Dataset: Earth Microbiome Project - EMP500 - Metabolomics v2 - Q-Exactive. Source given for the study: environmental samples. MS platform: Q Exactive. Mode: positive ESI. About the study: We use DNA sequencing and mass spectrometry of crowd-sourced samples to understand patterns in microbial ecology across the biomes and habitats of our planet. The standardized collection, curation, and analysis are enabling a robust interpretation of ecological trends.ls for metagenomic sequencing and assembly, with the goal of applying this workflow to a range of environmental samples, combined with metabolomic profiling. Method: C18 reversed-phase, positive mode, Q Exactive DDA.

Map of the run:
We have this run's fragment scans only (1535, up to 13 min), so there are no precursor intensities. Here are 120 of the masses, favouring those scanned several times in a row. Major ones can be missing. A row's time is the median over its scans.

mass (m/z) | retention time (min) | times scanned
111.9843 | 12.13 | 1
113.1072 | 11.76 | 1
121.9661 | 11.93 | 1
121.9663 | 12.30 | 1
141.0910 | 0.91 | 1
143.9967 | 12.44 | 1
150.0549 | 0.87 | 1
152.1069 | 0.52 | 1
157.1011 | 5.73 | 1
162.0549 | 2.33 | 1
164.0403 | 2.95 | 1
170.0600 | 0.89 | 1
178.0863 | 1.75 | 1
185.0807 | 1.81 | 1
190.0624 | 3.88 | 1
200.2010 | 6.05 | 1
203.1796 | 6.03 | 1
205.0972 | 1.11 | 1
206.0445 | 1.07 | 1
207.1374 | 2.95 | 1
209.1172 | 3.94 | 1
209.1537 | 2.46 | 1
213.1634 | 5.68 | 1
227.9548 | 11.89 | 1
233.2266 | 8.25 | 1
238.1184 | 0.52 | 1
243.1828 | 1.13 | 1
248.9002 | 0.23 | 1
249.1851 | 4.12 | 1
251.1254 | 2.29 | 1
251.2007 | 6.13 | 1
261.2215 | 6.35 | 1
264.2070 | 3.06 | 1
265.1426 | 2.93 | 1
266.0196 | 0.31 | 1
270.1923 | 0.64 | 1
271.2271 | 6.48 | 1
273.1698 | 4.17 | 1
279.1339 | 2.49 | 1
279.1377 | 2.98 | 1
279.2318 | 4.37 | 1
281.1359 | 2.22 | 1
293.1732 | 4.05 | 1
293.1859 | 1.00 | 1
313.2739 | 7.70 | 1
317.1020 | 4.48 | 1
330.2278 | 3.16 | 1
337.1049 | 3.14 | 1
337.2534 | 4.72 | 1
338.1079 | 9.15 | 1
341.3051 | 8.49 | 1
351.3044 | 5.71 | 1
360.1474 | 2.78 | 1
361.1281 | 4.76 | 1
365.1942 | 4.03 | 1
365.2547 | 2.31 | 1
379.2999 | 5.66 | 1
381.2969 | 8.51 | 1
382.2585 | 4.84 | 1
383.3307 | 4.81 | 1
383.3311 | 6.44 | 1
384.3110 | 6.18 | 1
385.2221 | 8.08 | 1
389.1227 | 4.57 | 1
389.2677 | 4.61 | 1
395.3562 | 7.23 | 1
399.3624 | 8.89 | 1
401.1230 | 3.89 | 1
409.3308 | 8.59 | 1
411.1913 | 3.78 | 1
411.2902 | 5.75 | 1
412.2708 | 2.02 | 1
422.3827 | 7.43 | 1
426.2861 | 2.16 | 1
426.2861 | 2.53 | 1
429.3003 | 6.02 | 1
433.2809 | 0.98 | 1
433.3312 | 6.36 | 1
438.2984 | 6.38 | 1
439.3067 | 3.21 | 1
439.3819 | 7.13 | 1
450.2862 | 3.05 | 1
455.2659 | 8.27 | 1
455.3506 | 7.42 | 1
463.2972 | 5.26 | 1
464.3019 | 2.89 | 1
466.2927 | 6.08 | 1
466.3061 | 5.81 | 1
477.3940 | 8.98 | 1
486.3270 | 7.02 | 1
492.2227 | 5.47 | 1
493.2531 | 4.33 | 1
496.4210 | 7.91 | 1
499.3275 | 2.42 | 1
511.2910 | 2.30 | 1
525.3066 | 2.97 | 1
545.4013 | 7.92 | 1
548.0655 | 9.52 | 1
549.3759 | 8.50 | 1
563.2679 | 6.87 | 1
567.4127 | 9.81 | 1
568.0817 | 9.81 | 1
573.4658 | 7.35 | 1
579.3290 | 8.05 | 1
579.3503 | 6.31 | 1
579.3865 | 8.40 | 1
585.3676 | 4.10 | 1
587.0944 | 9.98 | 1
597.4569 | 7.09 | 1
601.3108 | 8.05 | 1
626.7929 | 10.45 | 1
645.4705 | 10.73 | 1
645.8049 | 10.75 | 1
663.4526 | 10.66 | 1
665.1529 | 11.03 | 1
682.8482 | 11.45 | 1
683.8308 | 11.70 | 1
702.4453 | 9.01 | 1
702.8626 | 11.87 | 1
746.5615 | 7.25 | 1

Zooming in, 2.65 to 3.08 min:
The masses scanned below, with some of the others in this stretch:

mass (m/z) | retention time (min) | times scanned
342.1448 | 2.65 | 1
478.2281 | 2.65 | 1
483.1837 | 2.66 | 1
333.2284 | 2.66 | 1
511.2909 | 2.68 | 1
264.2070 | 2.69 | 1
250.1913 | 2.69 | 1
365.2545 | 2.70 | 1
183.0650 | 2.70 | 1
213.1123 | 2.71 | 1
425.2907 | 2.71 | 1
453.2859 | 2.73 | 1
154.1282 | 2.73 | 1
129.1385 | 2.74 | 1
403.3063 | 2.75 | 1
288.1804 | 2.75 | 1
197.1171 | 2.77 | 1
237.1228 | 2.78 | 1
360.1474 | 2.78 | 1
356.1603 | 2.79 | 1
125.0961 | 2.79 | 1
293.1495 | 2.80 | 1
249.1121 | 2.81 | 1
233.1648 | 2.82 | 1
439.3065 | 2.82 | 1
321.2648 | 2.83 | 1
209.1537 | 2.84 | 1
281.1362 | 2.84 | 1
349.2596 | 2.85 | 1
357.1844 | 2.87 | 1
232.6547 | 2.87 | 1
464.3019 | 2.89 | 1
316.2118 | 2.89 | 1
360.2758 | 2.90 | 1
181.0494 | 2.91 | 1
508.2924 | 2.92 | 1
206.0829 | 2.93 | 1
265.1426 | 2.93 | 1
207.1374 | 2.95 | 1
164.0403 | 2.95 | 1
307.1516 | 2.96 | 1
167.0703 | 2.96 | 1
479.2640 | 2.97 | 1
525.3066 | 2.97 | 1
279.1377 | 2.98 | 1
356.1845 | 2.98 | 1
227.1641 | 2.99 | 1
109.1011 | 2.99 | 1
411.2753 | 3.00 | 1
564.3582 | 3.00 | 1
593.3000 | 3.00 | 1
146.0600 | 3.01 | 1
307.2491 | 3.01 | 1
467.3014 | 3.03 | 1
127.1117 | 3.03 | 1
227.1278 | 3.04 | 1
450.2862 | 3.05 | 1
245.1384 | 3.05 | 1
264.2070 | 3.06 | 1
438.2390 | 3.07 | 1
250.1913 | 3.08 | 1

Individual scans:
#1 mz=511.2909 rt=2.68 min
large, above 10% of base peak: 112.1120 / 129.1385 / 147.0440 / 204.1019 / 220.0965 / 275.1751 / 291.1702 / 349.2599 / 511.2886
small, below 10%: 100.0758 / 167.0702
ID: C28H39N4O5+; most likely C28H38N4O5 as [M+H]+. No structure assigned. Confidence 0.98. Class: Cinnamic acids and derivatives.
Structure candidates for C28H38N4O5 [M+H]+, most likely first: NCCCNCCCCNCCCN(C(=O)C=Cc1ccc(O)cc1)C(=O)C=Cc1ccc(O)c(O)c1 (27%) | O=C(C=Cc1ccc(O)cc1)NCCCNCCCCNCCCNC(=O)C=Cc1ccc(O)c(O)c1 (in silico) (7%) | not listed (66%)
Peaks: 100.0758: C5H10NO+ | 112.1120: C7H14N+ | 129.1385: C7H17N2+ | 147.0440: C9H7O2+ | 167.0702: C9H11O3+ | 204.1019: C12H14NO2+ | 220.0965: C12H14NO3+ | 275.1751: C16H23N2O2+ | 291.1702: C16H23N2O3+ | 349.2599: C19H33N4O2+ | 511.2886: C28H39N4O5+ precursor

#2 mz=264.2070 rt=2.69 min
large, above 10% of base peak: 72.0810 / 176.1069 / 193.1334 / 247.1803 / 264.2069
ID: C15H26N3O+; most likely C15H25N3O as [M+H]+. No structure assigned. Confidence 0.99.
Structure candidates for C15H25N3O [M+H]+, most likely first: NCCCCNCCCNC(=O)Cc1ccccc1 (in silico) (18%) | not listed (82%)
Peaks: 72.0810: C4H10N+ | 176.1069: C11H14NO+ (C4H12N2 lost) | 193.1334: C11H17N2O+ (C4H9N lost) | 247.1803: C15H23N2O+ (NH3 lost) | 264.2069: C15H26N3O+ precursor

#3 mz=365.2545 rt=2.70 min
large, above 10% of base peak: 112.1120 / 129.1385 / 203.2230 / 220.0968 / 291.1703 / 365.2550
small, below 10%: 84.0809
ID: C19H33N4O3+; most likely C19H32N4O3 as [M+H]+. No structure assigned. Confidence 0.76.
Peaks: 84.0809: C5H10N+ | 112.1120: C7H14N+ | 129.1385: C7H17N2+ | 203.2230: C10H27N4+ | 220.0968: C12H14NO3+ | 291.1703: C16H23N2O3+ (C3H10N2 lost) | 365.2550: C19H33N4O3+ precursor

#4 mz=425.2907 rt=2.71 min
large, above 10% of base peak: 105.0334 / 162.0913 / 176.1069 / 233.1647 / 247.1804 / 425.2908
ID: C25H37N4O2+; most likely C25H36N4O2 as [M+H]+. No structure assigned. Confidence 0.99.
Structure candidates for C25H36N4O2 [M+H]+, most likely first: O=C(Cc1ccccc1)NCCCNCCCCNCCCNC(=O)c1ccccc1 (in silico) (13%) | not listed (87%)
Peaks: 105.0334: C7H5O+ | 162.0913: C10H12NO+ | 176.1069: C11H14NO+ | 233.1647: C14H21N2O+ | 247.1804: C15H23N2O+ | 425.2908: C25H37N4O2+ precursor

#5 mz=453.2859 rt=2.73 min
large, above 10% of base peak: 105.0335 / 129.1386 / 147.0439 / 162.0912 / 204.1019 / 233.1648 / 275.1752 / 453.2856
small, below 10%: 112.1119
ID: C26H37N4O3+; most likely C26H36N4O3 as [M+H]+. No structure assigned. Confidence 0.95.
Structure candidates for C26H36N4O3 [M+H]+, most likely first: O=C(C=Cc1ccc(O)cc1)NCCCNCCCCNCCCNC(=O)c1ccccc1 (in silico) (16%) | not listed (84%)
Peaks: 105.0335: C7H5O+ | 112.1119: C7H14N+ | 129.1386: C7H17N2+ | 147.0439: C9H7O2+ | 162.0912: C10H12NO+ | 204.1019: C12H14NO2+ | 233.1648: C14H21N2O+ | 275.1752: C16H23N2O2+ | 453.2856: C26H37N4O3+ precursor

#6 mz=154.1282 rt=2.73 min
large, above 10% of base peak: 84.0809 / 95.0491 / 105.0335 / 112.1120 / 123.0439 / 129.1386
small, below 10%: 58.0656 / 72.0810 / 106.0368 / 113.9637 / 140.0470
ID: Unknown.

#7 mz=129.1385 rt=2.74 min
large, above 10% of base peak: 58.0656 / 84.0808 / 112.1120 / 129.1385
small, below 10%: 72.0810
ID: The ion is C7H17N2+. Confidence 1.00.
Peaks: 58.0656: C3H8N+ (C4H9N lost) | 72.0810: C4H10N+ (C3H7N lost) | 84.0808: C5H10N+ (C2H7N lost) | 112.1120: C7H14N+ (NH3 lost) | 129.1385: C7H17N2+ precursor

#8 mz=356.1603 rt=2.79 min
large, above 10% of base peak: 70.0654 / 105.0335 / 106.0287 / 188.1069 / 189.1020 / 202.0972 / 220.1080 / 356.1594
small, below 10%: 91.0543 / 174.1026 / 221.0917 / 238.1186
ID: C19H22N3O4+; most likely C19H21N3O4 as [M+H]+. No structure assigned. Confidence 0.99.
Peaks: 70.0654: C4H8N+ | 91.0543: C7H7+ | 105.0335: C7H5O+ | 106.0287: C6H4NO+ | 174.1026: C10H12N3+ | 188.1069: C12H14NO+ | 189.1020: C11H13N2O+ | 202.0972: C11H12N3O+ | 220.1080: C11H14N3O2+ | 221.0917: C11H13N2O3+ | 238.1186: C11H16N3O3+ | 356.1594: C19H22N3O4+ precursor

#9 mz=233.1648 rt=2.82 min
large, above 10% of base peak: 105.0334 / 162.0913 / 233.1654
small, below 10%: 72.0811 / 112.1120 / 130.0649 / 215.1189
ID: Tentatively N-(3-pyrrolidin-1-ylpropyl)benzamide, O=C(NCCCN1CCCC1)c1ccccc1 (C14H20N2O, [M+H]+). Confidence 0.59. Class: Benzene and substituted derivatives.
Structure candidates for C14H20N2O [M+H]+, most likely first: N-(3-pyrrolidin-1-ylpropyl)benzamide, O=C(NCCCN1CCCC1)c1ccccc1 (59%) | not listed (41%)
Peaks: 72.0811: C4H10N+ | 105.0334: C7H5O+ | 112.1120: C7H14N+ | 130.0649: C9H8N+ | 162.0913: C10H12NO+ (C4H9N lost) | 233.1654: C14H21N2O+ precursor

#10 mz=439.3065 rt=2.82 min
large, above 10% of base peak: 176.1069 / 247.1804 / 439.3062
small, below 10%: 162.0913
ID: C26H39N4O2+; most likely C26H38N4O2 as [M+H]+. No structure assigned. Confidence 0.99.
Structure candidates for C26H38N4O2 [M+H]+, most likely first: O=C(Cc1ccccc1)NCCCNCCCCNCCCNC(=O)Cc1ccccc1 (21%) | not listed (79%)
Peaks: 162.0913: C10H12NO+ | 176.1069: C11H14NO+ | 247.1804: C15H23N2O+ | 439.3062: C26H39N4O2+ precursor

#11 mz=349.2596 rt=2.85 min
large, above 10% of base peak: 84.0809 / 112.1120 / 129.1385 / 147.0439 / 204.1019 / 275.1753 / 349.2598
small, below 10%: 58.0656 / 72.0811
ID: C19H33N4O2+; most likely C19H32N4O2 as [M+H]+. No structure assigned. Confidence 0.99.
Structure candidates for C19H32N4O2 [M+H]+, most likely first: NCCCNCCCCNCCCNC(=O)C=Cc1ccc(O)cc1 (in silico) (19%) | NCCCNCCCCNCCCNC(=O)C=Cc1cccc(O)c1 (13%) | not listed (68%)
Peaks: 58.0656: C3H8N+ | 72.0811: C4H10N+ | 84.0809: C5H10N+ | 112.1120: C7H14N+ | 129.1385: C7H17N2+ | 147.0439: C9H7O2+ | 204.1019: C12H14NO2+ | 275.1753: C16H23N2O2+ (C3H10N2 lost) | 349.2598: C19H33N4O2+ precursor

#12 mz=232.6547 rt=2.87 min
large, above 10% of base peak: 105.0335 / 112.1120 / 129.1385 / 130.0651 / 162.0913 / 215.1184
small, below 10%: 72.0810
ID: No annotation.

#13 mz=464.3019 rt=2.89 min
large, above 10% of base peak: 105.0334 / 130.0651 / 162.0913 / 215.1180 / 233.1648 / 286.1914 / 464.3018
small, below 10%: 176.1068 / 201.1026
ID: C27H38N5O2+; most likely C27H37N5O2 as [M+H]+. No structure assigned. Confidence 0.99.
Peaks: 105.0334: C7H5O+ | 130.0651: C9H8N+ | 162.0913: C10H12NO+ | 176.1068: C11H14NO+ | 201.1026: C12H13N2O+ | 215.1180: C13H15N2O+ | 233.1648: C14H21N2O+ | 286.1914: C17H24N3O+ | 464.3018: C27H38N5O2+ precursor

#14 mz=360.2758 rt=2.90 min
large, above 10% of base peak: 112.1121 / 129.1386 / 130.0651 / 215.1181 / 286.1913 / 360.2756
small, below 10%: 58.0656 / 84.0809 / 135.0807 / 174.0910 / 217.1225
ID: C20H34N5O+; most likely C20H33N5O as [M+H]+. No structure assigned. Confidence 0.98.
Structure candidates for C20H33N5O [M+H]+, most likely first: NCCCNCCCCNCCCNC(=O)Cc1cc2ccccc2[nH]1 (in silico) (12%) | NCCCNCCCCNCCCNC(=O)Cc1c[nH]c2ccccc12 (in silico) (5%) | not listed (83%)
Peaks: 58.0656: C3H8N+ | 84.0809: C5H10N+ | 112.1121: C7H14N+ | 129.1386: C7H17N2+ | 130.0651: C9H8N+ | 135.0807: C9H11O+ | 174.0910: C11H12NO+ | 215.1181: C13H15N2O+ | 286.1913: C17H24N3O+ (C3H10N2 lost) | 360.2756: C20H34N5O+ precursor

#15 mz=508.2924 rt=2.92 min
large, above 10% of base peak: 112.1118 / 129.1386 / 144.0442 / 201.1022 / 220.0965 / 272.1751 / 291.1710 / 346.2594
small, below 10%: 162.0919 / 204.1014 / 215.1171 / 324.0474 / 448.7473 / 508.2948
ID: Low-mass fragments fit 129.1386 C7H17N2+, 112.1118 C7H14N+.

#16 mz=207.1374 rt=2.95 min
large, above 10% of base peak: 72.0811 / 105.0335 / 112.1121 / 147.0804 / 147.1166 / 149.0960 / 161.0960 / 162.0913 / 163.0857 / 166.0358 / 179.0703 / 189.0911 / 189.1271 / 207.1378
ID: Best ion formula, uncertain: C13H19O2+. Confidence 0.84.
Peaks: 105.0335: C7H5O+ | 147.0804: C10H11O+ (C3H8O lost) | 147.1166: C11H15+ (C2H4O2 lost) | 149.0960: C10H13O+ (C3H6O lost) | 161.0960: C11H13O+ (C2H6O lost) | 189.1271: C13H17O+ (H2O lost) | 207.1378: C13H19O2+ precursor

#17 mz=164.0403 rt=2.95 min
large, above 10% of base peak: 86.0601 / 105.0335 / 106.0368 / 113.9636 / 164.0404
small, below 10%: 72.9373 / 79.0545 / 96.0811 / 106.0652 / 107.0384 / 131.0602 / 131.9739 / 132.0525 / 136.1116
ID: Low-mass fragments fit 131.0602 C8H7N2+.

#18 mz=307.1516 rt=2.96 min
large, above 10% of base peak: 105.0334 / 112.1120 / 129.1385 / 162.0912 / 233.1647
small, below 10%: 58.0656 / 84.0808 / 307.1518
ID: Best ion formula, uncertain: C15H24NaO5+. A better scan would help confirm this. Some main peaks are unassigned, so the spectrum may be mixed.

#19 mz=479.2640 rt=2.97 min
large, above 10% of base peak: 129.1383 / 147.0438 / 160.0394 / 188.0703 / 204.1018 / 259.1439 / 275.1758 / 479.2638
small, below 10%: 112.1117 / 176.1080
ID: Low-mass fragments fit 129.1383 C7H17N2+, 112.1117 C7H14N+.

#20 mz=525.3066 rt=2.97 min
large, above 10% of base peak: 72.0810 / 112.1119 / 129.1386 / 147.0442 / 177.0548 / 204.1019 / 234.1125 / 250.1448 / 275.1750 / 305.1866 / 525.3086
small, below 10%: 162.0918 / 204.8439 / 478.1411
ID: C29H41N4O5+; most likely C29H40N4O5 as [M+H]+. No structure assigned. Confidence 0.95.
Structure candidates for C29H40N4O5 [M+H]+, most likely first: COc1cc(C=CC(=O)N(CCCNCCCCNCCCN)C(=O)C=Cc2ccc(O)cc2)ccc1O (22%) | COc1cc(C=CC(=O)NCCCNCCCCNCCCNC(=O)C=Cc2ccc(O)cc2)ccc1O (in silico) (13%) | not listed (65%)
Peaks: 72.0810: C4H10N+ | 112.1119: C7H14N+ | 129.1386: C7H17N2+ | 147.0442: C9H7O2+ | 162.0918: C10H12NO+ | 177.0548: C10H9O3+ | 204.1019: C12H14NO2+ | 234.1125: C13H16NO3+ | 275.1750: C16H23N2O2+ | 305.1866: C17H25N2O3+ | 525.3086: C29H41N4O5+ precursor

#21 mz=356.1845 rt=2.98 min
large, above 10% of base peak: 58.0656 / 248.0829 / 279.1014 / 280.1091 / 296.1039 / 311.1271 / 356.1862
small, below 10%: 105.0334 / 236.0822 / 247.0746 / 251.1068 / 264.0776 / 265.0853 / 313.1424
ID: C21H26NO4+; most likely C21H26NO4 as [M]+. No structure assigned. Confidence 0.98. Class: Aporphines.
Structure candidates for C21H26NO4 [M]+, most likely first: Xanthoplanine, COc1cc2c(cc1O)CC1c3c(cc(OC)c(OC)c3-2)CC[N+]1(C)C (21%) | Menisperine, COc1ccc2c(c1O)-c1c(OC)c(OC)cc3c1C(C2)[N+](C)(C)CC3 (16%) | COc1cc2c(cc1OC)-c1c(O)c(OC)cc3c1C(C2)[N+](C)(C)CC3 (6%) | N-Methylcorydine, COc1cc2c3c(c1O)-c1c(ccc(OC)c1OC)CC3[N+](C)(C)CC2 (6%) | COc1ccc2c(c1O)-c1c(OC)c(OC)cc3c1C(C2)C[N+](C)(C)C3 (3%) | not listed (48%)
Peaks: 58.0656: C3H8N+ | 105.0334: C7H5O+ | 251.1068: C17H15O2+ | 279.1014: C18H15O3+ | 280.1091: C18H16O3+• | 296.1039: C18H16O4+• | 311.1271: C19H19O4+ (C2H7N lost) | 313.1424: C19H21O4+ (C2H5N lost) | 356.1862: C21H26NO4+ precursor

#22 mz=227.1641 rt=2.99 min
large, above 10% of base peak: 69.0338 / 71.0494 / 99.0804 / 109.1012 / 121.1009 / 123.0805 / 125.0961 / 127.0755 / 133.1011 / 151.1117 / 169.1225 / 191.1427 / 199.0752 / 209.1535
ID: C13H23O3+; most likely C13H22O3 as [M+H]+. No structure assigned. Confidence 0.86.
Structure candidates for C13H22O3 [M+H]+, most likely first: 6,6-dimethyl-2,5,10-undecanetrione, CC(=O)CCCC(C)(C)C(=O)CCC(C)=O (19%) | not listed (81%)
Peaks: 69.0338: C4H5O+ | 71.0494: C4H7O+ | 99.0804: C6H11O+ | 109.1012: C8H13+ | 121.1009: C9H13+ | 123.0805: C8H11O+ | 125.0961: C8H13O+ | 127.0755: C7H11O2+ | 133.1011: C10H13+ | 151.1117: C10H15O+ (C3H8O2 lost) | 169.1225: C10H17O2+ (C3H6O lost) | 191.1427: C13H19O+ (2 H2O lost) | 209.1535: C13H21O2+ (H2O lost)

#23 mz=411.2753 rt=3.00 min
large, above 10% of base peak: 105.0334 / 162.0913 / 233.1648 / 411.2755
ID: C24H35N4O2+; most likely C24H34N4O2 as [M+H]+. No structure assigned. Confidence 0.98.
Peaks: 105.0334: C7H5O+ | 162.0913: C10H12NO+ | 233.1648: C14H21N2O+ | 411.2755: C24H35N4O2+ precursor

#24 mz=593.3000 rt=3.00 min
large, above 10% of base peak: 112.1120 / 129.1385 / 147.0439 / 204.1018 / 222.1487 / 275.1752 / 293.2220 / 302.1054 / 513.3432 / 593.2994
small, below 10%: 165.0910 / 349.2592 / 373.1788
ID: Neutral losses: SO3 to 513.3432. Low-mass fragments fit 129.1385 C7H17N2+, 112.1120 C7H14N+. Ranked ion formulas (unconfirmed): C29H45N4O7S+, score 0.26.

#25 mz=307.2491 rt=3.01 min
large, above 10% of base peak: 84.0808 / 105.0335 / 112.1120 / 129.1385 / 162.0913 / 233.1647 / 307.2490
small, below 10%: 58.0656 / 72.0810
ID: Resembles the [M+H-H2O]+ spectrum of FA 8:2;O amide of spermine (m/z 323.2805); the precursor differs by -CH4. Ion formula C17H31N4O+.
Peaks: 58.0656: C3H8N+ | 72.0810: C4H10N+ | 84.0808: C5H10N+ | 105.0335: C7H5O+ | 112.1120: C7H14N+ | 129.1385: C7H17N2+ | 162.0913: C10H12NO+ | 233.1647: C14H21N2O+ (C3H10N2 lost) | 307.2490: C17H31N4O+ precursor

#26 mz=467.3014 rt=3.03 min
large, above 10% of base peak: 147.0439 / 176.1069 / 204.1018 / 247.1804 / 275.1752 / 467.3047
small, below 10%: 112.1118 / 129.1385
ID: Best ion formula, uncertain: C27H39N4O3+. Confidence 0.56.
Peaks: 112.1118: C7H14N+ | 129.1385: C7H17N2+ | 147.0439: C9H7O2+ | 176.1069: C11H14NO+ | 204.1018: C12H14NO2+ | 247.1804: C15H23N2O+ | 275.1752: C16H23N2O2+ | 467.3047: C27H39N4O3+ precursor

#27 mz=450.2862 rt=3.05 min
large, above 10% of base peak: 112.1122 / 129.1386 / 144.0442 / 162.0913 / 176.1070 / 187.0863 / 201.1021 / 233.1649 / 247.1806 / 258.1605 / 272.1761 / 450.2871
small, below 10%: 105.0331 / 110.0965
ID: C26H36N5O2+; most likely C26H35N5O2 as [M+H]+. No structure assigned. Confidence 0.75.
Peaks: 105.0331: C7H5O+ | 110.0965: C7H12N+ | 112.1122: C7H14N+ | 129.1386: C7H17N2+ | 144.0442: C9H6NO+ | 162.0913: C10H12NO+ | 176.1070: C11H14NO+ | 187.0863: C11H11N2O+ | 201.1021: C12H13N2O+ | 233.1649: C14H21N2O+ | 247.1806: C15H23N2O+ | 258.1605: C15H20N3O+ | 272.1761: C16H22N3O+ | 450.2871: C26H36N5O2+ precursor

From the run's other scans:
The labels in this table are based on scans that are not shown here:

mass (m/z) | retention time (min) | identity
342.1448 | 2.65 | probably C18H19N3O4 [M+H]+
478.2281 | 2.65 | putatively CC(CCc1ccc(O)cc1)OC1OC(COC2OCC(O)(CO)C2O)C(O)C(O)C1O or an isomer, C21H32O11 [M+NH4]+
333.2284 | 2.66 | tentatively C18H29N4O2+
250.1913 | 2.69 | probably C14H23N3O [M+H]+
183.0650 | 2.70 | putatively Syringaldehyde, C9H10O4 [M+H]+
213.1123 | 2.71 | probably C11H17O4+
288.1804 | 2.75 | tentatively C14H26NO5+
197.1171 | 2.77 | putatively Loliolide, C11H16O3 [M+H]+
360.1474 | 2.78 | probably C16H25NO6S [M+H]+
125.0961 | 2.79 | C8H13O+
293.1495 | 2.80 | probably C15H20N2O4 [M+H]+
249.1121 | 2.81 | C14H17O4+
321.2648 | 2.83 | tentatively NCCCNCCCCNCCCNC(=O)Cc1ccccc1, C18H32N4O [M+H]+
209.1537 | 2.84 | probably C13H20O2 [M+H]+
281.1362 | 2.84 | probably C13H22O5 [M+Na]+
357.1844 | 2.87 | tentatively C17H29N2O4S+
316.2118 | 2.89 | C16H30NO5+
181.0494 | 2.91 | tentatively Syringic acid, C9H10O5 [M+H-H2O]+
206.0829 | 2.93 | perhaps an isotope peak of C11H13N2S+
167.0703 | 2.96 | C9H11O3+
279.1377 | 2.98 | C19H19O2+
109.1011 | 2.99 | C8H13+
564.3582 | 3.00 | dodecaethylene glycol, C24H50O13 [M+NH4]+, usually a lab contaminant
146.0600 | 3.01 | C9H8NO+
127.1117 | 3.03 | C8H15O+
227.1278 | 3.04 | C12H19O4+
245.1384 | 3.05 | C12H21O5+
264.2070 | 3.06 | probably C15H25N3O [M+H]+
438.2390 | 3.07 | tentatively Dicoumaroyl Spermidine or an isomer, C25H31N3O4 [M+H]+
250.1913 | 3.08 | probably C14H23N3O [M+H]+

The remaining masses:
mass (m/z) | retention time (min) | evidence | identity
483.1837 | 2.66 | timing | probably [M+Na]+ of the molecule that gives 478.2281 (C21H32O11)
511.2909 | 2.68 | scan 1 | probably C28H38N4O5 [M+H]+
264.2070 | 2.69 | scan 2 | probably C15H25N3O [M+H]+
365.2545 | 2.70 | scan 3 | probably C19H32N4O3 [M+H]+
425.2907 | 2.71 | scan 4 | probably C25H36N4O2 [M+H]+
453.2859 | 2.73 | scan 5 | probably C26H36N4O3 [M+H]+
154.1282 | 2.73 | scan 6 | unlabelled
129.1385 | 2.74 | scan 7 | C7H17N2+
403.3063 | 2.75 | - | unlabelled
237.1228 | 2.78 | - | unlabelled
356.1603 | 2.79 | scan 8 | probably C19H21N3O4 [M+H]+
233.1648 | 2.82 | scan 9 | tentatively N-(3-pyrrolidin-1-ylpropyl)benzamide, C14H20N2O [M+H]+
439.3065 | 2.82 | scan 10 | probably C26H38N4O2 [M+H]+
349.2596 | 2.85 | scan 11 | probably C19H32N4O2 [M+H]+
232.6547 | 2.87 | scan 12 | unlabelled
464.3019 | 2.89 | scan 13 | probably C27H37N5O2 [M+H]+
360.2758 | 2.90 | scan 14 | probably C20H33N5O [M+H]+
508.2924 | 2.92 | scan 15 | unlabelled
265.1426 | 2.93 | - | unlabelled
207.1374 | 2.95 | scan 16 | tentatively C13H19O2+
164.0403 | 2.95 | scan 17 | unlabelled
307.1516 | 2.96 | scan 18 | tentatively C15H24NaO5+ (the spectrum may be mixed)
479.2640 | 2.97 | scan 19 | unlabelled
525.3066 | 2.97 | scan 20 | probably C29H40N4O5 [M+H]+
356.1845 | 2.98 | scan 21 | probably C21H26NO4 [M]+
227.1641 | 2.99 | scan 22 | probably C13H22O3 [M+H]+
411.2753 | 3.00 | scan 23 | probably C24H34N4O2 [M+H]+
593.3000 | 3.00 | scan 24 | unlabelled
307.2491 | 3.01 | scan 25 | C17H31N4O+
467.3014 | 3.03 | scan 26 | tentatively C27H39N4O3+
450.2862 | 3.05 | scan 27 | probably C26H35N5O2 [M+H]+

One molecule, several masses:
- At 2.65 min, 2 masses probably come from one molecule, putatively CC(CCc1ccc(O)cc1)OC1OC(COC2OCC(O)(CO)C2O)C(O)C(O)C1O or an isomer (C21H32O11): 478.2281 [M+NH4]+ and 483.1837 [M+Na]+.